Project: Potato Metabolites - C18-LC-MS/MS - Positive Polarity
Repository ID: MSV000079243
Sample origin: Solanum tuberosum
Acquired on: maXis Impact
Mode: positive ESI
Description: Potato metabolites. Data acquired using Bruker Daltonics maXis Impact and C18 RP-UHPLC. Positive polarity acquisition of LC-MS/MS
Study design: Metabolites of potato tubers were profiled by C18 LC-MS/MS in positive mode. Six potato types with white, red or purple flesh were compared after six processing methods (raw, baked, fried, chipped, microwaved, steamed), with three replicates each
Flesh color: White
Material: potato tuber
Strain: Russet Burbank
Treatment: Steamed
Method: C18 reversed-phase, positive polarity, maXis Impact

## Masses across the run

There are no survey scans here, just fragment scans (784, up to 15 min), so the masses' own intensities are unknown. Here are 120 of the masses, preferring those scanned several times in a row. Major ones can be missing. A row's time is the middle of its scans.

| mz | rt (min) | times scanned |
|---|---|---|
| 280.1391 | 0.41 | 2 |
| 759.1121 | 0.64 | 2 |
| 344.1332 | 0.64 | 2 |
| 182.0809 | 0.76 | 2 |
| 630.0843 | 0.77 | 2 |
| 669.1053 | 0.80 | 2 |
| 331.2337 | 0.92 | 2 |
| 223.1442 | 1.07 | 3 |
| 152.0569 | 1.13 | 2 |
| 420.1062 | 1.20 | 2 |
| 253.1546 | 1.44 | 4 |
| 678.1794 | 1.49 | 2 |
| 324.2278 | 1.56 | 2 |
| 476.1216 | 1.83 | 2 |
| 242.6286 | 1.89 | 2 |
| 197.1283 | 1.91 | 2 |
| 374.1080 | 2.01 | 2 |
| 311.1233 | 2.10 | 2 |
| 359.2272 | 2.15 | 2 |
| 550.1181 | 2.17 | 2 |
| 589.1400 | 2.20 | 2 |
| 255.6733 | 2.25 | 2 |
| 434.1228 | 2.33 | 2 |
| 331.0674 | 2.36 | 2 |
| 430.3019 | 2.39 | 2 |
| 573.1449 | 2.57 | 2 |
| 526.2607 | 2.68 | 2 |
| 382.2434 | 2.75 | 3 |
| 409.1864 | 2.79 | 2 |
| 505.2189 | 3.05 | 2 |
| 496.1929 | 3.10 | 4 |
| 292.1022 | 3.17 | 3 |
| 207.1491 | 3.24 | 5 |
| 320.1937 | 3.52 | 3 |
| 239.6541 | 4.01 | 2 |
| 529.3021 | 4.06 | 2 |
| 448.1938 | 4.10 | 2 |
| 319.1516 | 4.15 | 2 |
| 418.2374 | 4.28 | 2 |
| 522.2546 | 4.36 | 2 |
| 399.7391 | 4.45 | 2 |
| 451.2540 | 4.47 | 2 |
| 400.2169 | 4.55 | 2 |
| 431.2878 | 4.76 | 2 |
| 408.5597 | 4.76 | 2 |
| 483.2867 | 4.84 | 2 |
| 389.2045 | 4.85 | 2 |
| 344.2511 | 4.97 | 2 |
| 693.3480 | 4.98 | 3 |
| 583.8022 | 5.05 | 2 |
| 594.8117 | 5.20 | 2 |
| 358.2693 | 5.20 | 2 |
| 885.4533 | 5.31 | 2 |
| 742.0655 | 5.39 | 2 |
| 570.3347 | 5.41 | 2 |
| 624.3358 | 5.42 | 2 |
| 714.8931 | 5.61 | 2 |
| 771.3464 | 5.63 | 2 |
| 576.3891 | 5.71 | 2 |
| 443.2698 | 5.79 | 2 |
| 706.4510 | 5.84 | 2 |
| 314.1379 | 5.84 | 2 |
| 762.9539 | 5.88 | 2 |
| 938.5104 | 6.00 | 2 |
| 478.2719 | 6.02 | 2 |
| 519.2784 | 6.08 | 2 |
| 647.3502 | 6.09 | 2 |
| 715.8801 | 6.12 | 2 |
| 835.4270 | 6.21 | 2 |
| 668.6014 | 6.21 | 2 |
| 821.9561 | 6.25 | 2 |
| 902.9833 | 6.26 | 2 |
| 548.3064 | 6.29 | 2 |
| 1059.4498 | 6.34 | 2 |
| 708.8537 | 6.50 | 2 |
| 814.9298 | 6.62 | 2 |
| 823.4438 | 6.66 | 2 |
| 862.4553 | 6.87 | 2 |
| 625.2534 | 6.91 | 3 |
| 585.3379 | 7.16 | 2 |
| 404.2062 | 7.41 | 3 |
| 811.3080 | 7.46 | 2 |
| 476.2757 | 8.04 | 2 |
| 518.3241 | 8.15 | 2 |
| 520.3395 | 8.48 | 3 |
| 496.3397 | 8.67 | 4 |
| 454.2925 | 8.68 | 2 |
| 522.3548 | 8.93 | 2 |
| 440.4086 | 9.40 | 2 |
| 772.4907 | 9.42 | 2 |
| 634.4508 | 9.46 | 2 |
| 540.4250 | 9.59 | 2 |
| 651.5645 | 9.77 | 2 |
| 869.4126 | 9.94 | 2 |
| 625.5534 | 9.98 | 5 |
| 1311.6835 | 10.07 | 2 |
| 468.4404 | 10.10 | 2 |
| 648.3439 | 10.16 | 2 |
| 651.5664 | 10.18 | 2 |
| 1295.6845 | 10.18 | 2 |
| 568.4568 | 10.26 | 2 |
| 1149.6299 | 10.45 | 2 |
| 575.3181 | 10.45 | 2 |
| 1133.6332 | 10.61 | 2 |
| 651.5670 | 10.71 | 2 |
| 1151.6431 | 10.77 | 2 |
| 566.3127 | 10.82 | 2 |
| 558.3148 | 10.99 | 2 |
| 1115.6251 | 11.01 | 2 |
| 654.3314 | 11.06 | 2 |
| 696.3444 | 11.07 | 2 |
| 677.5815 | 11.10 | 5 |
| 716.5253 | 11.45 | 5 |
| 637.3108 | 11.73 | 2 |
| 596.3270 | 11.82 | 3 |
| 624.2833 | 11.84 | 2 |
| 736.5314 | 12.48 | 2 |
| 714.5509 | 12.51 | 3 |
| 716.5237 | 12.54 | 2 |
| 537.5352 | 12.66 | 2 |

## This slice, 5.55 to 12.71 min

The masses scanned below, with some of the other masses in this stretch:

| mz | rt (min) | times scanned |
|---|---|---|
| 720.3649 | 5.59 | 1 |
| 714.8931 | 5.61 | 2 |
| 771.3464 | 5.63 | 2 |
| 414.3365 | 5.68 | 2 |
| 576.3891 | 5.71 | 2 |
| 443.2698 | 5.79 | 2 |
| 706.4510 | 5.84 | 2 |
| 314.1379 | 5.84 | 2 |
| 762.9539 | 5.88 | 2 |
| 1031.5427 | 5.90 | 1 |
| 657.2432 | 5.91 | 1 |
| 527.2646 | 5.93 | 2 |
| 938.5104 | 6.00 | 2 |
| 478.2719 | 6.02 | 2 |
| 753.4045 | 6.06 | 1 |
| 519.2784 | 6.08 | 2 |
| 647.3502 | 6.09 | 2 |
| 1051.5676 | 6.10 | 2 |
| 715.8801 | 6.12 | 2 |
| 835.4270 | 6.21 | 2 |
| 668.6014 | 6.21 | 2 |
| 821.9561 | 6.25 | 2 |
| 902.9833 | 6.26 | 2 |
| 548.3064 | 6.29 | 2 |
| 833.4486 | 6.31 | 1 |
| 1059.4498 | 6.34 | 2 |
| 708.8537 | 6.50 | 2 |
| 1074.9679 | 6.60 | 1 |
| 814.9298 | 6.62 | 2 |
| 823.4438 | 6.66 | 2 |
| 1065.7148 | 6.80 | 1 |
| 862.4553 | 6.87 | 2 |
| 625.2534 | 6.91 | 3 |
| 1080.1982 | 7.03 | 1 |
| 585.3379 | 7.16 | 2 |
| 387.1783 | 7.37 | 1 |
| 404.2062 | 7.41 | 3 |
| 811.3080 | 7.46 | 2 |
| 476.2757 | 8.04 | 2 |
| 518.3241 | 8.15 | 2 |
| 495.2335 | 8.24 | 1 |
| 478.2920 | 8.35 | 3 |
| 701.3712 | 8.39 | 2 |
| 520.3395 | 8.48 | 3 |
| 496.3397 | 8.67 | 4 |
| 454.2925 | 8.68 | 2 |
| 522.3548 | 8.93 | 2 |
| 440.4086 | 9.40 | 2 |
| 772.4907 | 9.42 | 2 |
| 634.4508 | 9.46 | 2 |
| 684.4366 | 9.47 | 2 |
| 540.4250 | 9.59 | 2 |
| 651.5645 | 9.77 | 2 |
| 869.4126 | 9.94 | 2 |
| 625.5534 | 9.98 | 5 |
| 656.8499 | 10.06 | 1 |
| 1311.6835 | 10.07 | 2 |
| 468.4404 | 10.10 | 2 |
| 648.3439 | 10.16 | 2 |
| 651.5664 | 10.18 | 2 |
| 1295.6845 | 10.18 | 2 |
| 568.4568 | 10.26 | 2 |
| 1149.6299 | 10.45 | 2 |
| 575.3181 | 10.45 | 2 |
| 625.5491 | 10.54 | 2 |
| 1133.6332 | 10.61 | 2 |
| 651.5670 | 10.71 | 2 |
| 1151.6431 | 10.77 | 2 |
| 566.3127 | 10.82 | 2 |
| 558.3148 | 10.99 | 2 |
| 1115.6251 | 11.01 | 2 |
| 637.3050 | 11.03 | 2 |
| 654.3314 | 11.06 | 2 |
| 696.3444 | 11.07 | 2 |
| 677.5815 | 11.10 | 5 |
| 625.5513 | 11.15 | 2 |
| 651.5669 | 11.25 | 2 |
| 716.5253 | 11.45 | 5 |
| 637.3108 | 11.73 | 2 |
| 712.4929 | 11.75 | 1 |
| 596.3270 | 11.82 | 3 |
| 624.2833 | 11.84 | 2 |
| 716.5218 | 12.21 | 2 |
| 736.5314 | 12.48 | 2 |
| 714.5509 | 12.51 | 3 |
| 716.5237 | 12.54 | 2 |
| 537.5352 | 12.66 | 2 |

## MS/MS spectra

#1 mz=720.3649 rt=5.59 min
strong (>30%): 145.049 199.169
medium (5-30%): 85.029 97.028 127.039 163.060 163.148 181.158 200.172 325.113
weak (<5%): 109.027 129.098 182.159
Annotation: Likely formula C30H54O18 ([M+NH4]+, ion C30H58NO18+).
Annotated peaks:
  85.029 C4H5O2+
  97.028 C5H5O2+
  109.027 C6H5O2+
  127.039 C6H7O3+
  145.049 C6H9O4+
  163.060 C6H11O5+
  163.148 C12H19+
  181.158 C12H21O+
  199.169 C12H23O2+
  325.113 C12H21O10+

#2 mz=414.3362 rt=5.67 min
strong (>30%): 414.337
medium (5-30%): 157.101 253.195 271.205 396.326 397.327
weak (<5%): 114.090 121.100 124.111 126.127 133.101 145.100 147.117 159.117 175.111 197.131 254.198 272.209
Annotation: [M+H]+ of Solasodine (C27H43NO2); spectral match. CC1CCC2(NC1)OC1CC3C4CC=C5CC(O)CCC5(C)C4CCC3(C)C1C2C. Class: Lipids and lipid-like molecules / Steroids and steroid derivatives.
Annotated peaks:
  114.090 C6H12NO+
  121.100 C9H13+
  124.111 C8H14N+
  126.127 C8H16N+
  133.101 C10H13+
  145.100 C11H13+
  147.117 C11H15+
  157.101 C12H13+
  159.117 C12H15+
  175.111 C12H15O+
  197.131 C15H17+
  253.195 C19H25+
  271.205 C19H27O+
  396.326 C27H42NO+
  414.337 C27H44NO2+ (precursor)

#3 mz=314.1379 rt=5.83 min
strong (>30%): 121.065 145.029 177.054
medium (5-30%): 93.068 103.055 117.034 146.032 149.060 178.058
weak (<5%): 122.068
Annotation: Level 2: feruloyltyramine | C18H19NO4 | [M+H]+ | c1c(C=CC(O)=NCCc2ccc(O)cc2)ccc(O)c1OC.
Annotated peaks:
  103.055 C8H7+
  117.034 C8H5O+
  121.065 C8H9O+ (*CCc1ccc(O)cc1)
  145.029 C9H5O2+
  149.060 C9H9O2+ (*C=Cc1ccc(O)c(OC)c1)
  177.054 C10H9O3+

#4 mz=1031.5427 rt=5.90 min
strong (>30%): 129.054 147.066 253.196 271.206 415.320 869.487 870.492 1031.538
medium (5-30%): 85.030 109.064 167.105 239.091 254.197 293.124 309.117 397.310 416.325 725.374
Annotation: Ion formula C51H83O21+; adduct and structure open. Class: Steroids and steroid derivatives.
Annotated peaks:
  85.030 C4H5O2+
  109.064 C7H9O+
  129.054 C6H9O3+
  147.066 C6H11O4+
  167.105 C10H15O2+
  239.091 C12H15O5+
  253.196 C19H25+
  271.206 C19H27O+
  293.124 C12H21O8+
  309.117 C12H21O9+
  397.310 C27H41O2+
  415.320 C27H43O3+
  869.487 C45H73O16+
  1031.538 C51H83O21+ (precursor)

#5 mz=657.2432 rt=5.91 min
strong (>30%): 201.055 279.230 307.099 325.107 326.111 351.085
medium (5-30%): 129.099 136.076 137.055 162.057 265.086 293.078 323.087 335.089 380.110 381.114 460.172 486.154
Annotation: Likely formula C36H36N2O10 ([M+H]+, ion C36H37N2O10+).
Possible structures for C36H36N2O10 [M+H]+ (probability):
  COc1cc(C2Oc3c(OC)cc(C=CC(=O)NCC(O)c4ccc(O)cc4)cc3C2C(=O)NCC(O)c2ccc(O)cc2)ccc1O (in silico) (0.20)
  not listed (0.80)
Annotated peaks:
  136.076 C8H10NO+
  137.055 C3H9N2O4+
  201.055 C12H9O3+
  265.086 C17H13O3+
  325.107 C19H17O5+
  381.114 C25H17O4+
  486.154 C28H24NO7+

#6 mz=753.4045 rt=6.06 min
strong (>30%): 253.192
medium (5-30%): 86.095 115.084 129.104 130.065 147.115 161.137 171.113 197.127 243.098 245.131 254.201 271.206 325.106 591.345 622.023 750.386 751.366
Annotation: Formula C42H50F2N8O3 ([M+H]+), rings plus double bonds: 21. No structure assigned.
Annotated peaks:
  86.095 C5H12N+
  147.115 C11H15+
  171.113 C8H15N2O2+

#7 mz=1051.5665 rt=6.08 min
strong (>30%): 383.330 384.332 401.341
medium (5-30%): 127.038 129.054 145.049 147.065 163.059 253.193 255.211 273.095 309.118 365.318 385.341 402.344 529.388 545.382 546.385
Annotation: Ion formula C51H87O22+; adduct and structure open.
Annotated peaks:
  127.038 C6H7O3+
  129.054 C6H9O3+
  145.049 C6H9O4+
  147.065 C6H11O4+
  163.059 C6H11O5+
  253.193 C19H25+
  255.211 C19H27+
  273.095 C12H17O7+
  309.118 C12H21O9+
  365.318 C27H41+
  383.330 C27H43O+
  401.341 C27H45O2+

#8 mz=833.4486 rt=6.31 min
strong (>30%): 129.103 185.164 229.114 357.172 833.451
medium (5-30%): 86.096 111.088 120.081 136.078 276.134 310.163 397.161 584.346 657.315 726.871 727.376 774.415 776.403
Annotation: Low-mass fragments fit 86.096 C5H12N+. Commonly read as 86.096 (leucine or isoleucine immonium), though other structures fit.

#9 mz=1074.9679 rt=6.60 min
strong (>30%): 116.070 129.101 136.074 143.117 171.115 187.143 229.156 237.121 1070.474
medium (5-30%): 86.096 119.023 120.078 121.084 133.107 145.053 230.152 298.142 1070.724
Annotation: Low-mass fragments fit 116.070 C5H10NO2+, 86.096 C5H12N+. Commonly read as 86.096 (leucine or isoleucine immonium), though other structures fit.

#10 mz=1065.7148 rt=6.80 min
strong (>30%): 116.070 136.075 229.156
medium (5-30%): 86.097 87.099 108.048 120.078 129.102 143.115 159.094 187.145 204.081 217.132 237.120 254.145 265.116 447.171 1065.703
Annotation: Low-mass fragments fit 116.070 C5H10NO2+, 86.097 C5H12N+. Commonly read as 86.097 (leucine or isoleucine immonium), though other structures fit.

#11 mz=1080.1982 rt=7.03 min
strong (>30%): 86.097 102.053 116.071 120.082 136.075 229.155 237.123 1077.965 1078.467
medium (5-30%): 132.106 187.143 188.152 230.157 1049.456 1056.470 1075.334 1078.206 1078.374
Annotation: Low-mass fragments fit 116.071 C5H10NO2+, 86.097 C5H12N+. Commonly read as 86.097 (leucine or isoleucine immonium), though other structures fit.

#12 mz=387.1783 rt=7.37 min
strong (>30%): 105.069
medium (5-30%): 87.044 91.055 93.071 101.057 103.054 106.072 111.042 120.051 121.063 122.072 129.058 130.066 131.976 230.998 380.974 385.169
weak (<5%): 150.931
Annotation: [M+H]+ of C22H26O6; best candidate, uncertain: Cc1ccc(C2OC3COC(c4ccc(C)cc4)OC3C(C(O)CO)O2)cc1.
Possible structures for C22H26O6 [M+H]+ (probability):
  Cc1ccc(C2OC3COC(c4ccc(C)cc4)OC3C(C(O)CO)O2)cc1 (0.68)
  not listed (0.32)
Annotated peaks:
  87.044 C4H7O2+
  91.055 C7H7+
  93.071 C7H9+
  103.054 C8H7+
  105.069 C8H9+

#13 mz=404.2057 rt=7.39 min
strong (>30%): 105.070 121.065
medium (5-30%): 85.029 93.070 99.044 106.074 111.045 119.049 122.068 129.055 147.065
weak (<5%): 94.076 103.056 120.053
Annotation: Elutes with scan 12, and the two masses fit one molecule, C22H26O6, as [M+H]+ there and [M+NH4]+ here. The ion is then C22H30NO6+.
Possible structures for C22H26O6 [M+NH4]+ (probability):
  Cc1ccc(C2OC3COC(c4ccc(C)cc4)OC3C(C(O)CO)O2)cc1 (0.47)
  Cc1ccc(C2OCC(C(O)C(O)C3COC(c4ccc(C)cc4)O3)O2)cc1 (0.09)
  Cc1ccccc1C1OC2COC(c3ccccc3C)OC2C(C(O)CO)O1 (0.04)
  Cc1ccc(C2OCC(C3OC(c4ccc(C)cc4)OC3C(O)CO)O2)cc1 (0.03)
  not listed (0.37)
Annotated peaks:
  85.029 C4H5O2+
  93.070 C7H9+
  99.044 C5H7O2+
  105.070 C8H9+
  111.045 C6H7O2+
  119.049 C8H7O+
  121.065 C8H9O+
  129.055 C6H9O3+
  147.065 C6H11O4+

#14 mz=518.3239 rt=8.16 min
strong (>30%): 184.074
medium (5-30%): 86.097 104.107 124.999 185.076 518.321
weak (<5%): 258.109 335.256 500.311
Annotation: [M+H]+ of LPC 18:3, C26H48NO7P (rule-based lipid annotation).
Annotated peaks:
  86.097 C5H12N+
  104.107 C5H14NO+
  124.999 C2H6O4P+
  184.074 C5H15NO4P+
  258.109 C8H21NO6P+
  335.256 C21H35O3+
  500.311 C26H47NO6P+
  518.321 C26H49NO7P+ (precursor)

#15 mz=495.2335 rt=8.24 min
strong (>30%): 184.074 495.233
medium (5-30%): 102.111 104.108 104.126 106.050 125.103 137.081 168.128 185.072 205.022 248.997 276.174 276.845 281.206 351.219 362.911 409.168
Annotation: Low-mass fragments fit 106.050 C3H8NO3+, 104.108 C5H14NO+. Commonly read as 104.108 (choline), though other structures fit.

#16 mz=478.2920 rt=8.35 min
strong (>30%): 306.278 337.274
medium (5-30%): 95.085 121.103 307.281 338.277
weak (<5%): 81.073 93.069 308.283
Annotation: LPE 18:2, C23H44NO7P, [M+H]+; lysophosphatidylethanolamine by its class-specific fragments. The chain is known only by its carbons and double bonds.
Annotated peaks:
  93.069 C7H9+
  95.085 C7H11+
  306.278 C20H36NO+
  337.274 C21H37O3+

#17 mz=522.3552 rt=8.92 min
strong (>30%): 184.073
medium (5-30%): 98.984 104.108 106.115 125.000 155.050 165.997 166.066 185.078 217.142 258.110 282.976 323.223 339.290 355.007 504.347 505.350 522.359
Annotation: Fragments are those of a lysophosphatidylcholine. Mass fits LPC 18:1, C26H52NO7P, as [M+H]+.
Annotated peaks:
  98.984 H4O4P+
  104.108 C5H14NO+
  125.000 C2H6O4P+
  155.050 C11H7O+
  166.066 C12H8N+
  184.073 C5H15NO4P+
  217.142 C11H21O4+
  258.110 C8H21NO6P+
  339.290 C21H39O3+
  504.347 C26H51NO6P+
  522.359 C26H53NO7P+ (precursor)

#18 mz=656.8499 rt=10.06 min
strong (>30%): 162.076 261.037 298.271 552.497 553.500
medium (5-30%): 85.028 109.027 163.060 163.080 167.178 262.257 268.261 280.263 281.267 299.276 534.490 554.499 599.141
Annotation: Not annotated.

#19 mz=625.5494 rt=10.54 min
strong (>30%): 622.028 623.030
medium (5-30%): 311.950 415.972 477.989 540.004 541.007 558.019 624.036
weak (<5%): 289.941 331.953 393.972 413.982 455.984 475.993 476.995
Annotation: Ion formula C37H73N2O5+; adduct and structure open. Some main peaks are unassigned, so the spectrum may be mixed.

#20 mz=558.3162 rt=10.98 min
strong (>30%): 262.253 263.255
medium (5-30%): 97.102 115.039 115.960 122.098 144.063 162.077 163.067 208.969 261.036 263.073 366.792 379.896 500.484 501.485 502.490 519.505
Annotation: Low-mass fragments fit 97.102 C7H13+.

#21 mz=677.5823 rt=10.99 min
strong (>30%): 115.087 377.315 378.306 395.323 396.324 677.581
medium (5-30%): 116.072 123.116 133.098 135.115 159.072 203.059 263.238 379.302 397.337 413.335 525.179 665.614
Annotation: Low-mass fragments fit 115.087 C5H11N2O+.

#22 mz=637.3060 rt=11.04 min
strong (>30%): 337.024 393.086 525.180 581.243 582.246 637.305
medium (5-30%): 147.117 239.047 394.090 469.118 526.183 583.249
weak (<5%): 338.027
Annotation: Ion formula probably C23H46N6NaO13+. This scan alone may not settle the call.
Annotated peaks:
  147.117 C11H15+
  469.118 C11H22N6NaO13+
  525.180 C15H30N6NaO13+
  581.243 C19H38N6NaO13+
  637.305 C23H46N6NaO13+ (precursor)

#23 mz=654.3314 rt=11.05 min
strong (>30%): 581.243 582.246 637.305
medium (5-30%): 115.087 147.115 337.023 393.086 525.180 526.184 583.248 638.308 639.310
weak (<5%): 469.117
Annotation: Ion formula probably C33H54NO8P2+. The call may need more than this one scan.
Possible structures for C33H50O8P2 [M+NH4]+ (probability):
  CC(C)(C)c1ccc(OP2(=O)OCC3(CO2)COP(=O)(Oc2ccc(C(C)(C)C)cc2C(C)(C)C)OC3)c(C(C)(C)C)c1 (0.30)
  not listed (0.70)
Annotated peaks:
  393.086 C15H23O8P2+
  469.117 C21H27O8P2+
  525.180 C25H35O8P2+
  581.243 C29H43O8P2+
  637.305 C33H51O8P2+

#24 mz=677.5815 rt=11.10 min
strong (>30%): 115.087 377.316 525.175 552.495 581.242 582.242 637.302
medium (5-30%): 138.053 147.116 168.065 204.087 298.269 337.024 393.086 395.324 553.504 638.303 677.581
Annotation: Low-mass fragments fit 115.087 C5H11N2O+.

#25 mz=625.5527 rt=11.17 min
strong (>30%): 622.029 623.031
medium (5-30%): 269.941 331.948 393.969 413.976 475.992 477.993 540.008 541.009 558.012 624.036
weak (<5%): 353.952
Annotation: Ion formula C37H73N2O5+; adduct and structure open. Some main peaks are unassigned, so the spectrum may be mixed.

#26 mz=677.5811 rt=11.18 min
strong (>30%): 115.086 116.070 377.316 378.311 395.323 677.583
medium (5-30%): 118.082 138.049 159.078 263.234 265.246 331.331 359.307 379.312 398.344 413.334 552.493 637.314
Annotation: Low-mass fragments fit 116.070 C5H10NO2+, 115.086 C5H11N2O+.

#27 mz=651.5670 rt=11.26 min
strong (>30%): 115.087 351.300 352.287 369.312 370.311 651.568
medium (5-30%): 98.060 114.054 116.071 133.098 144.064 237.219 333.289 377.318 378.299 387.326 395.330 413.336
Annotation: Likely formula C39H74N2O5 ([M+H]+, ion C39H75N2O5+). Class: Carboxylic acids and derivatives. This scan alone may not settle the call.
Possible structures for C39H74N2O5 [M+H]+ (probability):
  CCCCCCCCC=CCCCCCCCC(=O)OC(CCCCCCCCCCCCC)CC(=O)NC(CCCN)C(=O)O (in silico) (0.08)
  CCCCCCCCC=CCCCCCCCC(=O)OC(CCCCCCCC)CCCCCCC(=O)NC(CCCN)C(=O)O (0.06)
  not listed (0.86)
Annotated peaks:
  98.060 C5H8NO+
  114.054 C5H8NO2+
  115.087 C5H11N2O+
  116.071 C5H10NO2+
  133.098 C5H13N2O2+
  144.064 C6H10NO3+
  237.219 C16H29O+
  333.289 C21H37N2O+
  351.300 C21H39N2O2+
  369.312 C21H41N2O3+
  377.318 C23H41N2O2+
  378.299 C23H40NO3+
  395.330 C23H43N2O3+
  413.336 C23H45N2O4+
  651.568 C39H75N2O5+ (precursor)

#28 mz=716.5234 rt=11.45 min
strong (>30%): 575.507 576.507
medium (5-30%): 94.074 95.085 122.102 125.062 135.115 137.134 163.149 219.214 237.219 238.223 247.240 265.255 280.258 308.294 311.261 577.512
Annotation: phosphatidylethanolamine; PE 34:2; C39H74NO8P; [M+H]+.
Annotated peaks:
  95.085 C7H11+
  163.149 C12H19+
  247.240 C18H31+
  308.294 C20H38NO+
  575.507 C37H67O4+
  576.507 C33H71NO4P+

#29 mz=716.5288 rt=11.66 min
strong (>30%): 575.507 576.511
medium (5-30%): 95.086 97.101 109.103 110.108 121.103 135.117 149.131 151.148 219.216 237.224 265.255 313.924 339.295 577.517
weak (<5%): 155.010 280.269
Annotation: A weak lead: PE 34:2, C39H74NO8P, [M+H]+. This scan alone may not settle the call.
Annotated peaks:
  95.086 C7H11+
  97.101 C7H13+
  135.117 C10H15+
  149.131 C11H17+
  151.148 C11H19+
  155.010 C3H8O5P+
  575.507 C37H67O4+
  576.511 C33H71NO4P+

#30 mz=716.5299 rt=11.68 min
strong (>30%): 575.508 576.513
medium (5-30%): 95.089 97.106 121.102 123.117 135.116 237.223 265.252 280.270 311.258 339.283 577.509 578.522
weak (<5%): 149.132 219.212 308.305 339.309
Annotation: Mass differences fit C2H8NO4P to 575.508. Low-mass fragments fit 123.117 C9H15+, 121.102 C9H13+.

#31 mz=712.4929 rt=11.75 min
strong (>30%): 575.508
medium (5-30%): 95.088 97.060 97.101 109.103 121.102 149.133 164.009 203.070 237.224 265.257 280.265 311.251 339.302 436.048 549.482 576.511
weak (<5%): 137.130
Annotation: Ion formula probably C39H71NO8P+. Class: Glycerophospholipids.
Annotated peaks:
  97.101 C7H13+
  121.102 C9H13+
  149.133 C11H17+
  280.265 C18H34NO+
  339.302 C25H39+
  575.508 C37H67O4+

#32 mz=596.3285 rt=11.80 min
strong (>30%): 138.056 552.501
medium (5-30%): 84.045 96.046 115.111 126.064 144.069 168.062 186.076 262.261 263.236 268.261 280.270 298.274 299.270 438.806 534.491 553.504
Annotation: Low-mass fragments fit 96.046 C5H6NO+, 84.045 C4H6NO+. Commonly read as 84.045 (glutamate or glutamine fragment), though other structures fit.

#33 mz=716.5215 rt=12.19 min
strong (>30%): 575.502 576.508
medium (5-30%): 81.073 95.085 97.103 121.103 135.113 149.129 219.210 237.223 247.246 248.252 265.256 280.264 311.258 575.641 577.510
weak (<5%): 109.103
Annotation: Level 3: PE 34:2 | C39H74NO8P | [M+H]+. Sum composition; the individual chains are not resolved.
Annotated peaks:
  95.085 C7H11+
  219.210 C16H27+
  237.223 C16H29O+
  280.264 C18H34NO+
  311.258 C19H35O3+
  575.502 C37H67O4+
  576.508 C33H71NO4P+

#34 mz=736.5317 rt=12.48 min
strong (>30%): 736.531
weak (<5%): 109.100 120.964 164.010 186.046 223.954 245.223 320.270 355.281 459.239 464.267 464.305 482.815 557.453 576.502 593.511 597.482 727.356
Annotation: Ion formula probably C40H75NNaO9+. This ion alone may not settle the call.

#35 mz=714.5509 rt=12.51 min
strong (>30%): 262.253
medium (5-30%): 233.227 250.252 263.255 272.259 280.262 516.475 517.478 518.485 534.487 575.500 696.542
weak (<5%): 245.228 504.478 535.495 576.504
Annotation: A weak lead: HexCer 34:2;O3, C40H75NO9, [M+H]+.
Annotated peaks:
  233.227 C17H29+
  245.228 C18H29+
  250.252 C17H32N+
  262.253 C18H32N+
  272.259 C16H34NO2+
  280.262 C18H34NO+
  504.478 C33H62NO2+
  516.475 C34H62NO2+
  534.487 C34H64NO3+
  575.500 C37H67O4+
  696.542 C40H74NO8+

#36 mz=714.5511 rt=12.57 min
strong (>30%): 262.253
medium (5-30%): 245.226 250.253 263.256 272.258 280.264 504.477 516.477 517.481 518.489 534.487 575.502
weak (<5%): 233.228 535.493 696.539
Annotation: A weak lead: HexCer 34:2;O3, C40H75NO9, [M+H]+.
Annotated peaks:
  233.228 C17H29+
  245.226 C18H29+
  250.253 C17H32N+
  262.253 C18H32N+
  272.258 C16H34NO2+
  280.264 C18H34NO+
  504.477 C33H62NO2+
  516.477 C34H62NO2+
  518.489 C34H64NO2+
  534.487 C34H64NO3+
  575.502 C37H67O4+
  696.539 C40H74NO8+

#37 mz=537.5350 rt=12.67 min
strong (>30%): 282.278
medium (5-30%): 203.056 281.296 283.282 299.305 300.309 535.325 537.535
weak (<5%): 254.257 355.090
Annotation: Likely formula C34H68N2O2 ([M+H]+, ion C34H69N2O2+). This scan alone may not settle the call.
Possible structures for C34H68N2O2 [M+H]+ (probability):
  N-[2-(hexadecanoylamino)ethyl]hexadecanamide, CCCCCCCCCCCCCCCC(=O)NCCNC(=O)CCCCCCCCCCCCCCC (0.18)
  2-hexyl-N-[2-(2-hexyldecanoylamino)ethyl]decanamide, CCCCCCCCC(CCCCCC)C(=O)NCCNC(=O)C(CCCCCC)CCCCCCCC (0.03)
  not listed (0.79)
Annotated peaks:
  281.296 C18H37N2+
  282.278 C18H36NO+
  299.305 C18H39N2O+
  537.535 C34H69N2O2+ (precursor)

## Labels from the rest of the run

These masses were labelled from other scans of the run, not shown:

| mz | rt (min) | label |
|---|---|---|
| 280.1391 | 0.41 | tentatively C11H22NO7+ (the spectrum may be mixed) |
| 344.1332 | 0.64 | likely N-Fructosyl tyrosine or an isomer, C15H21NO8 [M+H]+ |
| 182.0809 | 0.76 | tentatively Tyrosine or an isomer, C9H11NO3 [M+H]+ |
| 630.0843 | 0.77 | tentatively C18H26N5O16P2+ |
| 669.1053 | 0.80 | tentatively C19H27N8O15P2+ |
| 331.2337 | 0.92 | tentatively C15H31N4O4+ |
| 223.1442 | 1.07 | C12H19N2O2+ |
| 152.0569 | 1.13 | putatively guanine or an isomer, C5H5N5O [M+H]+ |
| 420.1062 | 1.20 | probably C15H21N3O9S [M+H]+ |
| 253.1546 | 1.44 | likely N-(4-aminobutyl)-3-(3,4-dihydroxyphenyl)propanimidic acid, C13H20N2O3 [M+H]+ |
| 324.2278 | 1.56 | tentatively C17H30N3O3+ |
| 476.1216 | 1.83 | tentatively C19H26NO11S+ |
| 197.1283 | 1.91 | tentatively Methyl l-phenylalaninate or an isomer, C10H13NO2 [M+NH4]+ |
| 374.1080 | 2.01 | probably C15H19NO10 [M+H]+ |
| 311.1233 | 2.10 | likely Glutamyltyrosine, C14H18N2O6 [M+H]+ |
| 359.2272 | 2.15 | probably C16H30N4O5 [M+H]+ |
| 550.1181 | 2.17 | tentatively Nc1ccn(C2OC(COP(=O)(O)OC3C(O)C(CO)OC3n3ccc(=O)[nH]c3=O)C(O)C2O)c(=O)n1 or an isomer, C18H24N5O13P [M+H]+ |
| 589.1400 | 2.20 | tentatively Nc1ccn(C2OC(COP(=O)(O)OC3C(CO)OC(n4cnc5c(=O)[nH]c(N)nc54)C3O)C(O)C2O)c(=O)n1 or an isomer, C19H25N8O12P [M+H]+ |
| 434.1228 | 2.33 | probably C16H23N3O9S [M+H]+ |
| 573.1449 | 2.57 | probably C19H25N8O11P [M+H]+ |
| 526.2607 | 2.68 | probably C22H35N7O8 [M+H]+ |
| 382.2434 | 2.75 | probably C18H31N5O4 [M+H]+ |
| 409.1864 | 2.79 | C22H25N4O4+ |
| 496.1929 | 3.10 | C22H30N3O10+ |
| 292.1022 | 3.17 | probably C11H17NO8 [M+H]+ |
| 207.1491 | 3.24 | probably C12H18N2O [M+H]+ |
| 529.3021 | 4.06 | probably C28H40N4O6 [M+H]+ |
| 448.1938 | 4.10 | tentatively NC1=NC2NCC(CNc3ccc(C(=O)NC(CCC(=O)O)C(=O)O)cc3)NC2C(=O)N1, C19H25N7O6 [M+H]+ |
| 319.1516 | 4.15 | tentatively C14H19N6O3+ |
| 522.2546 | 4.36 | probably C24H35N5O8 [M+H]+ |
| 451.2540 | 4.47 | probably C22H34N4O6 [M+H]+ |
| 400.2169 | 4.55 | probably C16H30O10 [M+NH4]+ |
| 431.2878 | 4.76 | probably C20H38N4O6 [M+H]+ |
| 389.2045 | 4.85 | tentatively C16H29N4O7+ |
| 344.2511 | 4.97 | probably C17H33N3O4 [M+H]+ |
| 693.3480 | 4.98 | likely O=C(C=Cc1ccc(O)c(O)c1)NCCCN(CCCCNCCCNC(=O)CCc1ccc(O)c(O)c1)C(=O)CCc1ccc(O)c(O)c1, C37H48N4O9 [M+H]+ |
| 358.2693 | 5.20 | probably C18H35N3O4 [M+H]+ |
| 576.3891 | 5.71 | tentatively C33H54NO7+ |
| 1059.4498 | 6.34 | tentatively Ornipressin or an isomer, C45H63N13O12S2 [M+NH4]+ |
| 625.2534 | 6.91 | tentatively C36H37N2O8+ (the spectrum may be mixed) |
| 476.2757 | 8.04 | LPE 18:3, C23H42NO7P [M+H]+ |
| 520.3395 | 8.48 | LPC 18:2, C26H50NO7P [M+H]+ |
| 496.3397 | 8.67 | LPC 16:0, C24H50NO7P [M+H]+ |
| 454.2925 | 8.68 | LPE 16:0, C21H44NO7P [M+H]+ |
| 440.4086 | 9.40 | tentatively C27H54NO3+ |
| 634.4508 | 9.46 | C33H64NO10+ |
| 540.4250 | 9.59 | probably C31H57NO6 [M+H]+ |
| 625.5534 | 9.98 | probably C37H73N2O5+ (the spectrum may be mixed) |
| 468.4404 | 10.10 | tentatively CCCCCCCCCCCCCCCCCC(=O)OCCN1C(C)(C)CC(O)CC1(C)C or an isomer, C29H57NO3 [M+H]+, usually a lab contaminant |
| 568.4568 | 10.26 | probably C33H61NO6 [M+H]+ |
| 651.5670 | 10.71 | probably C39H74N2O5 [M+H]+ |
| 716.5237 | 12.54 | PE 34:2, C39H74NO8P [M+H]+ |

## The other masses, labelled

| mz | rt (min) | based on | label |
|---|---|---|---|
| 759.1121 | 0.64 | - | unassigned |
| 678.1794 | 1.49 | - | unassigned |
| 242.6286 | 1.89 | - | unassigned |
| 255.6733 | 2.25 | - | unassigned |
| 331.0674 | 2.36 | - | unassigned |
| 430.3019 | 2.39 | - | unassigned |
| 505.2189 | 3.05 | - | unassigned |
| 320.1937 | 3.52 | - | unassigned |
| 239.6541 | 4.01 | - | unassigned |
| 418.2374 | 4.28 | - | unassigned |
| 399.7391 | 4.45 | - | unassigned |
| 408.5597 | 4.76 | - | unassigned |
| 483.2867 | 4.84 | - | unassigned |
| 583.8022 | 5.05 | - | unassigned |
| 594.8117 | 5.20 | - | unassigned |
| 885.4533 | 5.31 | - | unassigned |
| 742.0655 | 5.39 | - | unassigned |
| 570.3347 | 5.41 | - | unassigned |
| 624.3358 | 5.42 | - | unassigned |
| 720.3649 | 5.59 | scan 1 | probably C30H54O18 [M+NH4]+ |
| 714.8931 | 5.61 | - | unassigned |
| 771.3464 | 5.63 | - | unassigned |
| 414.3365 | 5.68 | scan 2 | putatively Solasodine, C27H43NO2 [M+H]+ |
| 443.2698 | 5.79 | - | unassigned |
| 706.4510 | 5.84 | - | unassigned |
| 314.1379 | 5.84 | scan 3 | putatively feruloyltyramine, C18H19NO4 [M+H]+ |
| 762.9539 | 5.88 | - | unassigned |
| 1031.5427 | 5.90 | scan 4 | C51H83O21+ |
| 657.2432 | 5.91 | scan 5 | probably C36H36N2O10 [M+H]+ |
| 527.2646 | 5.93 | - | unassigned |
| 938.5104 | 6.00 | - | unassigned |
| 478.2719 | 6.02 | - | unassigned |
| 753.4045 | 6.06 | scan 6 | probably C42H50F2N8O3 [M+H]+ |
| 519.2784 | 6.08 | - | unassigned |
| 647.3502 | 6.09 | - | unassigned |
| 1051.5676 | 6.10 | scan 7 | C51H87O22+ |
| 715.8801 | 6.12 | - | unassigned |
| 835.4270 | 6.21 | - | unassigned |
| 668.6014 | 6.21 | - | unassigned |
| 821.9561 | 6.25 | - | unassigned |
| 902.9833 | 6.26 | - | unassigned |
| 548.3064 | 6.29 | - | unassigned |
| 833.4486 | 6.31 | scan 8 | unassigned |
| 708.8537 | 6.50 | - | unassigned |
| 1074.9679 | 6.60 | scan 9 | unassigned |
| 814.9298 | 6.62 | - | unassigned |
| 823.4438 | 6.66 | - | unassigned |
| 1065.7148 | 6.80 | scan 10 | unassigned |
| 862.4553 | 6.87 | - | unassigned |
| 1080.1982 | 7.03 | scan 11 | unassigned |
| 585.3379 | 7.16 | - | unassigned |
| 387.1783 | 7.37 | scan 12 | tentatively Cc1ccc(C2OC3COC(c4ccc(C)cc4)OC3C(C(O)CO)O2)cc1, C22H26O6 [M+H]+ |
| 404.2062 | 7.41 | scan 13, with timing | probably [M+NH4]+ of the molecule that gives 387.1783 (C22H26O6) |
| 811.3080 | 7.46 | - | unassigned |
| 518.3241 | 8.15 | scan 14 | LPC 18:3, C26H48NO7P [M+H]+ |
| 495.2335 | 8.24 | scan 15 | unassigned |
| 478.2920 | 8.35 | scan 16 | LPE 18:2, C23H44NO7P [M+H]+ |
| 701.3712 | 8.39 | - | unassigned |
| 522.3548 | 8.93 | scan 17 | LPC 18:1, C26H52NO7P [M+H]+ |
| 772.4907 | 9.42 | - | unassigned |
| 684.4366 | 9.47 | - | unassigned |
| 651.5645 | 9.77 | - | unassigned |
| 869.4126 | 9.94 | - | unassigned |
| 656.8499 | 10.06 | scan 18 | unassigned |
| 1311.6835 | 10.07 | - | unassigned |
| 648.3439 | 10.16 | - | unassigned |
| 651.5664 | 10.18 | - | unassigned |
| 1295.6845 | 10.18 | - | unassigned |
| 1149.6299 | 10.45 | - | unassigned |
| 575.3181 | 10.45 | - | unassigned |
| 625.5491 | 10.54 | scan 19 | probably C37H73N2O5+ (the spectrum may be mixed) |
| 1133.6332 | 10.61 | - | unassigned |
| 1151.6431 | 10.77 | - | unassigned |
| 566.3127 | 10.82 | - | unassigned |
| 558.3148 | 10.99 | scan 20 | unassigned |
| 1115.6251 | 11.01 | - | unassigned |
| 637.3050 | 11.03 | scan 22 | tentatively C23H46N6NaO13+ |
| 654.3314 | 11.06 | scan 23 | tentatively C33H54NO8P2+ |
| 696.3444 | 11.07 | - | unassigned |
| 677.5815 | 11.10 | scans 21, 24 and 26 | unassigned |
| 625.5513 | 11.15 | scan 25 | probably C37H73N2O5+ (the spectrum may be mixed) |
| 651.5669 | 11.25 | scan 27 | probably C39H74N2O5 [M+H]+ |
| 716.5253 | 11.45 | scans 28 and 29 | PE 34:2, C39H74NO8P [M+H]+ |
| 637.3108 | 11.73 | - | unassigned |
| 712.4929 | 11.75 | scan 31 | tentatively C39H71NO8P+ |
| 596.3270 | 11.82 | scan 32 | unassigned |
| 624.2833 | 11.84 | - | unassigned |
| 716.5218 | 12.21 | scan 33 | PE 34:2, C39H74NO8P [M+H]+ |
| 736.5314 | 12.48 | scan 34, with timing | probably [M+Na]+ of the molecule that gives 714.5509 (tentatively HexCer 34:2;O3) |
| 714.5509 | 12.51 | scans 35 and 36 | tentatively HexCer 34:2;O3, C40H75NO9 [M+H]+ |
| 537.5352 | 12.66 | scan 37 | probably C34H68N2O2 [M+H]+ |

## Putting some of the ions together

- At 7.37 min, 2 masses probably come from one molecule, tentatively Cc1ccc(C2OC3COC(c4ccc(C)cc4)OC3C(C(O)CO)O2)cc1 (C22H26O6): 387.1783 [M+H]+ and 404.2062 [M+NH4]+.
- At 12.51 min, 2 masses probably come from one molecule, tentatively HexCer 34:2;O3 (C40H75NO9): 714.5509 [M+H]+ and 736.5314 [M+Na]+.